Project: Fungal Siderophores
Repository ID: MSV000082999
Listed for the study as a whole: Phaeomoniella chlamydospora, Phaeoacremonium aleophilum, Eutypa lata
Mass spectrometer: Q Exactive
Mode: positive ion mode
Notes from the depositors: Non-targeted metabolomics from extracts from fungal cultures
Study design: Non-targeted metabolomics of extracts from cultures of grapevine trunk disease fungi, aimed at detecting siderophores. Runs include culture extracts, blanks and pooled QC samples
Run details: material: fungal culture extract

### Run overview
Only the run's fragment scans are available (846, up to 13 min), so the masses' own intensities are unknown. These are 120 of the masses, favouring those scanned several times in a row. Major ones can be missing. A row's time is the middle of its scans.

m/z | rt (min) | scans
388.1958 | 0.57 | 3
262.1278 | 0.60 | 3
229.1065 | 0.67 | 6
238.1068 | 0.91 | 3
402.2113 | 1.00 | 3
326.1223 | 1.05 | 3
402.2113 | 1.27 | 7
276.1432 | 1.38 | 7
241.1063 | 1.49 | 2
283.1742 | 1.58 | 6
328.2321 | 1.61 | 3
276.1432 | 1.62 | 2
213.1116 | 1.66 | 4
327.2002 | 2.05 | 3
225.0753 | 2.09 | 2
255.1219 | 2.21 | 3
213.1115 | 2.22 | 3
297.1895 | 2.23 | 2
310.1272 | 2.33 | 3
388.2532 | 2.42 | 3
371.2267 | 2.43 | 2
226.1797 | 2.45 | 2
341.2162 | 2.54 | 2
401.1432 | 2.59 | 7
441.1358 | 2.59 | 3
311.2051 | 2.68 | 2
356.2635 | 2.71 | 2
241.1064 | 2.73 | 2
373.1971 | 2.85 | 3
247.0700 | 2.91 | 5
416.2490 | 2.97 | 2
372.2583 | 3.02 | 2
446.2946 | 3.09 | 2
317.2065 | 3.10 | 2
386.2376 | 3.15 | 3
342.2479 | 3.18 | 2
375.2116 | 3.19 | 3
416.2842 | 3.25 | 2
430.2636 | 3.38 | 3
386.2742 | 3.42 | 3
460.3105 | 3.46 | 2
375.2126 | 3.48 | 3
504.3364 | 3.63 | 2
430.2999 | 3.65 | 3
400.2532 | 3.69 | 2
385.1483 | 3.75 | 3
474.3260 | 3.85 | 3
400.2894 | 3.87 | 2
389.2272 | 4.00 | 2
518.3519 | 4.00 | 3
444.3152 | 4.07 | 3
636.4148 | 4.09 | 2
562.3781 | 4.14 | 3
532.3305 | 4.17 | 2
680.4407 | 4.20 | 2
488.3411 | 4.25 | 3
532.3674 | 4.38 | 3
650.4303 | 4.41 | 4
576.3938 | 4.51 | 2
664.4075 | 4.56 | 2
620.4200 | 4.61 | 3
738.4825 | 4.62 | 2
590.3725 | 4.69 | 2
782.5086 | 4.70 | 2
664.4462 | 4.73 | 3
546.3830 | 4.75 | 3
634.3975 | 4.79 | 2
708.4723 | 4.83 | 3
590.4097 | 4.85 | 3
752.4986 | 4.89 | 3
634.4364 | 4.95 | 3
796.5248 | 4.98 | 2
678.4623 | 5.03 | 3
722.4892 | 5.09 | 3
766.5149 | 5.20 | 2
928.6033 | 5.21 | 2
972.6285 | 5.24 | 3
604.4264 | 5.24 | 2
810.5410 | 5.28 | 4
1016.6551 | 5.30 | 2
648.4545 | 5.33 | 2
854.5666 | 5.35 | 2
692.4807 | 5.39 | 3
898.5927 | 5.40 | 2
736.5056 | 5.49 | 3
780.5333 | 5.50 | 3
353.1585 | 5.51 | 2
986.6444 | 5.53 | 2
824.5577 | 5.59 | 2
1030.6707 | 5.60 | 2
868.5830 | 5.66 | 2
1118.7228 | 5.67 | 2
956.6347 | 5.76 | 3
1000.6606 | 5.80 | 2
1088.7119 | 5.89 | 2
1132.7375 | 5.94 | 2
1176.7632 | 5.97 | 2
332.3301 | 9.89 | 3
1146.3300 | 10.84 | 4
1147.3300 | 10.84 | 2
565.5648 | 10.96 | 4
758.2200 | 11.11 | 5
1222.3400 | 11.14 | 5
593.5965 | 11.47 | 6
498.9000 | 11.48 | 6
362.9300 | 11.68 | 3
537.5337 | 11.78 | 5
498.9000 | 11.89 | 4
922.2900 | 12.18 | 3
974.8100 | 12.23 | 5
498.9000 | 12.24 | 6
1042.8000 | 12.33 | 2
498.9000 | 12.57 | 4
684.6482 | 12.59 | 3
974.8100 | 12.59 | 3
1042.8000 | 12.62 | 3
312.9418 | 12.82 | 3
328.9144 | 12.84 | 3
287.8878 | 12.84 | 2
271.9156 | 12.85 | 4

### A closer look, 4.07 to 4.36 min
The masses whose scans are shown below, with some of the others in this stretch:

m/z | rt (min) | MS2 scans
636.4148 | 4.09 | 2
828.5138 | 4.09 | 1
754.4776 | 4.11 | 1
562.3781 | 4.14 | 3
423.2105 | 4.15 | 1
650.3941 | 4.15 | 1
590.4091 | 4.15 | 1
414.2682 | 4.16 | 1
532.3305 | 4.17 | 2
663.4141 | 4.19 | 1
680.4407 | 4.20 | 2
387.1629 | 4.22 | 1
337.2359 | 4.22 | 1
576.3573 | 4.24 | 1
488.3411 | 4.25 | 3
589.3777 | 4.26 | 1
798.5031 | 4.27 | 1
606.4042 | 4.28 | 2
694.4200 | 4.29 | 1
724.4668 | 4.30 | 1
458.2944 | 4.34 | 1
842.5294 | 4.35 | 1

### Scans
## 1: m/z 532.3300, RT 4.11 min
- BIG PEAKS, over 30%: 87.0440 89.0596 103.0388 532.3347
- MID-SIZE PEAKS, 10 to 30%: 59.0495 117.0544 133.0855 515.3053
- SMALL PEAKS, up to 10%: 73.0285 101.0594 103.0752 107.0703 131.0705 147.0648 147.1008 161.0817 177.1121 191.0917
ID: Ion C23H50NO12+, likely [M+NH4]+ of C23H46O12; structure open. Likely class: Carboxylic acids and derivatives.
Peaks:
  532.3347 C23H50NO12+ precursor
  515.3053 C23H47O12+ loss of NH3
  147.1008 C7H15O3+
  147.0648 C6H11O4+
  117.0544 C5H9O3+
  103.0752 C5H11O2+
  103.0388 C4H7O3+
  101.0594 C5H9O2+
  89.0596 C4H9O2+
  87.0440 C4H7O2+
  59.0495 C3H7O+

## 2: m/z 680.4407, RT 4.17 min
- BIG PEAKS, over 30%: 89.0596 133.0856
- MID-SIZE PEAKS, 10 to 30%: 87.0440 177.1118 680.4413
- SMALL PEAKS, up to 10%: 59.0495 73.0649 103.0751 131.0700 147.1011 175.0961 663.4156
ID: Ion C30H66NO15+, likely [M+NH4]+ of C30H62O15; structure open. Likely class: Organooxygen compounds.
Candidates for C30H62O15 [M+NH4]+, with the chance of each:
  CCOCCOCCOCCOCCOCCOCCOCCOCCOCCOCCOCCOCCOCCOCCO, p=0.43
  OCCOCCOCCOCCOCCOCCOCCCCOCCOCCOCCOCCOCCOCCOCCO, p=0.17
  something else, p=0.40
Peaks:
  680.4413 C30H66NO15+ precursor
  131.0700 C6H11O3+
  89.0596 C4H9O2+
  87.0440 C4H7O2+
  59.0495 C3H7O+

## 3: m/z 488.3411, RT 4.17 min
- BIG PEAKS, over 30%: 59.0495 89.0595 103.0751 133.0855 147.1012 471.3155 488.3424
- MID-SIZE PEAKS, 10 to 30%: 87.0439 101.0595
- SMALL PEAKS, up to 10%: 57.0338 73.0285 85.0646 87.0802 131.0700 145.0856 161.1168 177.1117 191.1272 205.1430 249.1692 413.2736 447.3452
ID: Ion C22H50NO10+, likely [M+NH4]+ of C22H46O10; structure open. Likely class: Organooxygen compounds.
Candidates for C22H46O10 [M+NH4]+, with the chance of each:
  CCCOCCOCCOCCOCCOCCOCCOCCOCCOCCOC, p=0.28
  COCCOCCOCCOCCOCCOCCOCCOCCOCCOC(C)C, p=0.11
  something else, p=0.61
Peaks:
  488.3424 C22H50NO10+ precursor
  471.3155 C22H47O10+ loss of NH3
  205.1430 C10H21O4+
  191.1272 C9H19O4+
  161.1168 C8H17O3+
  147.1012 C7H15O3+
  103.0751 C5H11O2+
  101.0595 C5H9O2+
  89.0595 C4H9O2+
  87.0439 C4H7O2+
  73.0285 C3H5O2+
  59.0495 C3H7O+

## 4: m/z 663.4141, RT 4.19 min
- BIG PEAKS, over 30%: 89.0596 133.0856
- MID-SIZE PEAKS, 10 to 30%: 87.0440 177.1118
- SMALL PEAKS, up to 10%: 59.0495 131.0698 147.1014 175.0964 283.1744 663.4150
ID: Elutes with scan 2, and together they fit one molecule, C30H62O15, as [M+NH4]+ there and [M+H]+ here. That would make the ion C30H63O15+.
Peaks:
  663.4150 C30H63O15+ precursor
  131.0698 C6H11O3+
  89.0596 C4H9O2+
  87.0440 C4H7O2+
  59.0495 C3H7O+

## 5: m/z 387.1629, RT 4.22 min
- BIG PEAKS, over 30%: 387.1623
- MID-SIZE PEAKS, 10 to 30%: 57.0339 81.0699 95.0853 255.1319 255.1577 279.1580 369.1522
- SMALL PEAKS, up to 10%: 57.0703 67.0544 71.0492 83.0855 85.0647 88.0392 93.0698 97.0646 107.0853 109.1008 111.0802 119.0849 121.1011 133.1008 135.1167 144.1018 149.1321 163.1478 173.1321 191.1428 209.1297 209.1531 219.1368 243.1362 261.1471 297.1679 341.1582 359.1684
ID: Best ion formula, uncertain: C18H27O9+.
Peaks:
  387.1623 C18H27O9+ precursor
  359.1684 C17H27O8+ loss of CO
  341.1582 C17H25O7+ loss of CH2O2
  279.1580 C16H23O4+
  261.1471 C16H21O3+
  255.1577 C14H23O4+
  219.1368 C14H19O2+
  209.1531 C13H21O2+
  191.1428 C13H19O+
  173.1321 C13H17+
  163.1478 C12H19+
  149.1321 C11H17+
  135.1167 C10H15+
  121.1011 C9H13+
  119.0849 C9H11+
  111.0802 C7H11O+
  109.1008 C8H13+
  107.0853 C8H11+
  97.0646 C6H9O+
  95.0853 C7H11+
  93.0698 C7H9+
  85.0647 C5H9O+
  83.0855 C6H11+
  81.0699 C6H9+
  71.0492 C4H7O+
  67.0544 C5H7+
  57.0703 C4H9+
  57.0339 C3H5O+

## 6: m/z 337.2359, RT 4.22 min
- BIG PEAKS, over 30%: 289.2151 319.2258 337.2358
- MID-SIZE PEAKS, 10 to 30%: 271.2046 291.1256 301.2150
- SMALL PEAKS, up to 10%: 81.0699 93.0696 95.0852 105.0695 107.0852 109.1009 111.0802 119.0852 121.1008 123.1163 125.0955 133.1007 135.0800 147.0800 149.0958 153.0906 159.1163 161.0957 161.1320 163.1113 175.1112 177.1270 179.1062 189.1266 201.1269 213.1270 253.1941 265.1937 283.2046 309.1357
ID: Ion C20H33O4+, likely [M+H]+ of C20H32O4; structure open.
Peaks:
  337.2358 C20H33O4+ precursor
  319.2258 C20H31O3+ loss of H2O
  301.2150 C20H29O2+ loss of 2 H2O
  289.2151 C19H29O2+ loss of CH4O2
  283.2046 C20H27O+ loss of 3 H2O
  271.2046 C19H27O+
  265.1937 C20H25+
  253.1941 C19H25+
  189.1266 C13H17O+
  179.1062 C11H15O2+
  177.1270 C12H17O+
  175.1112 C12H15O+
  163.1113 C11H15O+
  161.1320 C12H17+
  161.0957 C11H13O+
  159.1163 C12H15+
  153.0906 C9H13O2+
  149.0958 C10H13O+
  147.0800 C10H11O+
  135.0800 C9H11O+
  125.0955 C8H13O+
  123.1163 C9H15+
  121.1008 C9H13+
  119.0852 C9H11+
  111.0802 C7H11O+
  109.1009 C8H13+
  107.0852 C8H11+
  105.0695 C8H9+
  95.0852 C7H11+
  93.0696 C7H9+
  81.0699 C6H9+

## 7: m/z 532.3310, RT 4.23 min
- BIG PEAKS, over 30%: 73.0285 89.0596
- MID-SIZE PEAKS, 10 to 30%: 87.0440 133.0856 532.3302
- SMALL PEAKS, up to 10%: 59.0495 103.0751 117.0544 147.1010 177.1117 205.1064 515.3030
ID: Best ion formula, uncertain: C23H50NO12+.
Candidates for C23H46O12 [M+NH4]+, with the chance of each:
  CCOC(=O)CCOCCOCCOCCOCCOCCOCCOCCOCCOCCO, p=0.18
  OCCOCCOCCOCCOCCOCCOCCOCCOCCOCCOCC1CO1, p=0.17
  O=CCCOCCOCCOCCOCCOCCOCCOCCOCCOCCOCCO (in silico), p=0.04
  something else, p=0.61
Peaks:
  532.3302 C23H50NO12+ precursor
  205.1064 C9H17O5+
  89.0596 C4H9O2+
  87.0440 C4H7O2+
  73.0285 C3H5O2+
  59.0495 C3H7O+

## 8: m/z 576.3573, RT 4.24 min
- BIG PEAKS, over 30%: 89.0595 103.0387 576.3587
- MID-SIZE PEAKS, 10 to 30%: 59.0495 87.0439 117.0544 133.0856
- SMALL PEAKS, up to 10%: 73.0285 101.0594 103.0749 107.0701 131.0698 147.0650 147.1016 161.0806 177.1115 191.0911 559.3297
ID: Ion C25H54NO13+, likely [M+NH4]+ of C25H50O13; structure open.
Peaks:
  576.3587 C25H54NO13+ precursor
  559.3297 C25H51O13+ loss of NH3
  147.0650 C6H11O4+
  117.0544 C5H9O3+
  103.0749 C5H11O2+
  103.0387 C4H7O3+
  101.0594 C5H9O2+
  89.0595 C4H9O2+
  87.0439 C4H7O2+
  73.0285 C3H5O2+
  59.0495 C3H7O+

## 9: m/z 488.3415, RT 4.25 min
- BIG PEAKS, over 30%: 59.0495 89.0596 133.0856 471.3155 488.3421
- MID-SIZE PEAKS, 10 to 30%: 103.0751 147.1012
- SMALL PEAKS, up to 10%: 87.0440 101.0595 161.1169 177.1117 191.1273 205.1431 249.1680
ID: Ion C22H50NO10+, likely [M+NH4]+ of C22H46O10; structure open. Likely class: Organooxygen compounds.
Candidates for C22H46O10 [M+NH4]+, with the chance of each:
  CCCOCCOCCOCCOCCOCCOCCOCCOCCOCCOC, p=0.28
  COCCOCCOCCOCCOCCOCCOCCOCCOCCOC(C)C, p=0.11
  something else, p=0.61
Peaks:
  488.3421 C22H50NO10+ precursor
  471.3155 C22H47O10+ loss of NH3
  191.1273 C9H19O4+
  147.1012 C7H15O3+
  103.0751 C5H11O2+
  101.0595 C5H9O2+
  89.0596 C4H9O2+
  87.0440 C4H7O2+
  59.0495 C3H7O+

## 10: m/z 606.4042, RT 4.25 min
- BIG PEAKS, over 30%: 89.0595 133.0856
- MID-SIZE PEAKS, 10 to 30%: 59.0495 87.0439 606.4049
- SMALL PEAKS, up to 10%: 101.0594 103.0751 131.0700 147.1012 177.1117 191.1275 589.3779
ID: Ion C27H60NO13+, likely [M+NH4]+ of C27H56O13; structure open. Likely class: Organooxygen compounds.
Peaks:
  606.4049 C27H60NO13+ precursor
  589.3779 C27H57O13+ loss of NH3
  147.1012 C7H15O3+
  103.0751 C5H11O2+
  89.0595 C4H9O2+
  87.0439 C4H7O2+
  59.0495 C3H7O+

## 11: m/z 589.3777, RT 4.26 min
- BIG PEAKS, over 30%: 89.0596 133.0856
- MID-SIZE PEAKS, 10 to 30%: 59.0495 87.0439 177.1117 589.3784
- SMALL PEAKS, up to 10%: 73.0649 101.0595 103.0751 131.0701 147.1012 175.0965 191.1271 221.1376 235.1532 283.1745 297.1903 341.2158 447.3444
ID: Comes out with scan 10, and together they fit one molecule, C27H56O13, as [M+NH4]+ there and [M+H]+ here. That would make the ion C27H57O13+.
Peaks:
  589.3784 C27H57O13+ precursor
  191.1271 C9H19O4+
  147.1012 C7H15O3+
  103.0751 C5H11O2+
  101.0595 C5H9O2+
  89.0596 C4H9O2+
  87.0439 C4H7O2+
  59.0495 C3H7O+

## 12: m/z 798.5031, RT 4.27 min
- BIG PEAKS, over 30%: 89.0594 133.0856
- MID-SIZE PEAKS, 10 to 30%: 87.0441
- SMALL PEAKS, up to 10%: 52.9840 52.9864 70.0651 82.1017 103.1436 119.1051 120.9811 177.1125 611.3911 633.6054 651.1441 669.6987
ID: Small ions: 89.0594 C4H9O2+, 87.0441 C4H7O2+, 70.0651 C4H8N+.

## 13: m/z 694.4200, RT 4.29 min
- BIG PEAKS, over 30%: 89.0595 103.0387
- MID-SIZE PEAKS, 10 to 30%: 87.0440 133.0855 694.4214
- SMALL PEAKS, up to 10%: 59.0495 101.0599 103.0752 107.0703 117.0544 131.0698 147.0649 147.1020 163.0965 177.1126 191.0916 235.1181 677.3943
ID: Ion C30H64NO16+, likely [M+NH4]+ of C30H60O16; structure open. Likely class: Carboxylic acids and derivatives.
Candidates for C30H60O16 [M+NH4]+, with the chance of each:
  CCOC(=O)COCCOCCOCCOCCOCCOCCOCCOCCOCCOCCOCCOCCOCCO (in silico), p=0.11
  COCCOCCOCCOCCOCCOCCOCCOCCOCCOCCOCCOCCOCCOCC(=O)OC, p=0.04
  something else, p=0.85
Peaks:
  694.4214 C30H64NO16+ precursor
  147.0649 C6H11O4+
  131.0698 C6H11O3+
  117.0544 C5H9O3+
  103.0752 C5H11O2+
  103.0387 C4H7O3+
  89.0595 C4H9O2+
  87.0440 C4H7O2+
  59.0495 C3H7O+

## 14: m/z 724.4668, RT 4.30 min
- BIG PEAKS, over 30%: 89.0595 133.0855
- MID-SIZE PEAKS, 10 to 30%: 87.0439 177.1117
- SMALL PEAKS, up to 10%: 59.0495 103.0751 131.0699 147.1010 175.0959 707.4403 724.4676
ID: Best ion formula, uncertain: C32H70NO16+.
Candidates for C32H66O16 [M+NH4]+, with the chance of each:
  OCCOCCOCCOCCOCCOCCOCCOCCCCOCCOCCOCCOCCOCCOCCOCCO (in silico), p=0.11
  CCOCCOCCOCCOCCOCCOCCOCCOCCOCCOCCOCCOCCOCCOCCOCCO, p=0.04
  something else, p=0.85
Peaks:
  724.4676 C32H70NO16+ precursor
  89.0595 C4H9O2+
  87.0439 C4H7O2+
  59.0495 C3H7O+

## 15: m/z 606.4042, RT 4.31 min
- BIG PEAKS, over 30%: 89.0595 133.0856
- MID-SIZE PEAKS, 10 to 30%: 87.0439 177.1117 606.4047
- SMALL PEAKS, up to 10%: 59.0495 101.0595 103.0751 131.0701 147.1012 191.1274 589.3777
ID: Ion C27H60NO13+, likely [M+NH4]+ of C27H56O13; structure open. Likely class: Organooxygen compounds.
Peaks:
  606.4047 C27H60NO13+ precursor
  589.3777 C27H57O13+ loss of NH3
  147.1012 C7H15O3+
  103.0751 C5H11O2+
  89.0595 C4H9O2+
  87.0439 C4H7O2+
  59.0495 C3H7O+

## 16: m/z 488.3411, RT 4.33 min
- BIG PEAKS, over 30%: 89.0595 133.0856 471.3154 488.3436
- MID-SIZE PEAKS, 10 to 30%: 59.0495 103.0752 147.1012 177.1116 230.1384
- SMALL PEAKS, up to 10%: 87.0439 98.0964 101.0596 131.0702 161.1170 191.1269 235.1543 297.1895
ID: Ion C22H50NO10+, likely [M+NH4]+ of C22H46O10; structure open. Likely class: Organooxygen compounds.
Candidates for C22H46O10 [M+NH4]+, with the chance of each:
  CCCOCCOCCOCCOCCOCCOCCOCCOCCOCCOC, p=0.28
  COCCOCCOCCOCCOCCOCCOCCOCCOCCOC(C)C, p=0.11
  something else, p=0.61
Peaks:
  488.3436 C22H50NO10+ precursor
  471.3154 C22H47O10+ loss of NH3
  230.1384 C11H20NO4+
  191.1269 C9H19O4+
  147.1012 C7H15O3+
  131.0702 C6H11O3+
  103.0752 C5H11O2+
  101.0596 C5H9O2+
  89.0595 C4H9O2+
  87.0439 C4H7O2+
  59.0495 C3H7O+

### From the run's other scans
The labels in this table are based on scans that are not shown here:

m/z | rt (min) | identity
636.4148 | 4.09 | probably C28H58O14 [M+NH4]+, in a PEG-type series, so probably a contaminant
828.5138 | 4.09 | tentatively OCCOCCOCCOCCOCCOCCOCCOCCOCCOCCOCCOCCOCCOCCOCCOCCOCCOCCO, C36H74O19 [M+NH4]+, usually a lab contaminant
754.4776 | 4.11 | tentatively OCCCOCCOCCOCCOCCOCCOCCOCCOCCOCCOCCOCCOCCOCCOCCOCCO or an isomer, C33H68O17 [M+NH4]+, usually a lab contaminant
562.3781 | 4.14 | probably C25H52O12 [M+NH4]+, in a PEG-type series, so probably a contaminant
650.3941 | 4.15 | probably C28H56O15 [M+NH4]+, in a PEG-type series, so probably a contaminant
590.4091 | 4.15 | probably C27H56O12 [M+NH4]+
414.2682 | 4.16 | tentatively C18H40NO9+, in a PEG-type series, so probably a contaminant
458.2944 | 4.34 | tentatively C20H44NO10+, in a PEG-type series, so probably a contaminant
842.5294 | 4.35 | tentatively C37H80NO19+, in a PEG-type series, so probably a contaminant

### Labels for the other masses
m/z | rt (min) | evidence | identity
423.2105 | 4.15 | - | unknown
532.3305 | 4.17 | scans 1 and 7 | probably C23H46O12 [M+NH4]+, in a PEG-type series, so probably a contaminant
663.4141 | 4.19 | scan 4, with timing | probably [M+H]+ of the molecule that gives 680.4407 (C30H62O15), in a PEG-type series, so probably a contaminant
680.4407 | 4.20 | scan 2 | probably C30H62O15 [M+NH4]+, in a PEG-type series, so probably a contaminant
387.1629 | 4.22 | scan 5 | tentatively C18H27O9+
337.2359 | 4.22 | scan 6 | probably C20H32O4 [M+H]+
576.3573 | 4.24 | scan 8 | probably C25H50O13 [M+NH4]+, in a PEG-type series, so probably a contaminant
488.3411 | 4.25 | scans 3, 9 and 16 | probably C22H46O10 [M+NH4]+, in a PEG-type series, so probably a contaminant
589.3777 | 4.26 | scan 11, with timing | probably [M+H]+ of the molecule that gives 606.4042 (C27H56O13), in a PEG-type series, so probably a contaminant
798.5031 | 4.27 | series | likely a PEG-type polymer or detergent, one of a series 44.026 Da apart in neutral mass
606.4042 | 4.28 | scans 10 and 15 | probably C27H56O13 [M+NH4]+, in a PEG-type series, so probably a contaminant
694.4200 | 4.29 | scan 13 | probably C30H60O16 [M+NH4]+, in a PEG-type series, so probably a contaminant
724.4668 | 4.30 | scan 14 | tentatively C32H70NO16+, in a PEG-type series, so probably a contaminant

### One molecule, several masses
- At 4.20 min, 2 masses probably come from one molecule, C30H62O15, in a PEG-type series, so probably a contaminant: 680.4407 [M+NH4]+ and 663.4141 [M+H]+.
- At 4.28 min, 2 masses probably come from one molecule, C27H56O13, in a PEG-type series, so probably a contaminant: 606.4042 [M+NH4]+ and 589.3777 [M+H]+.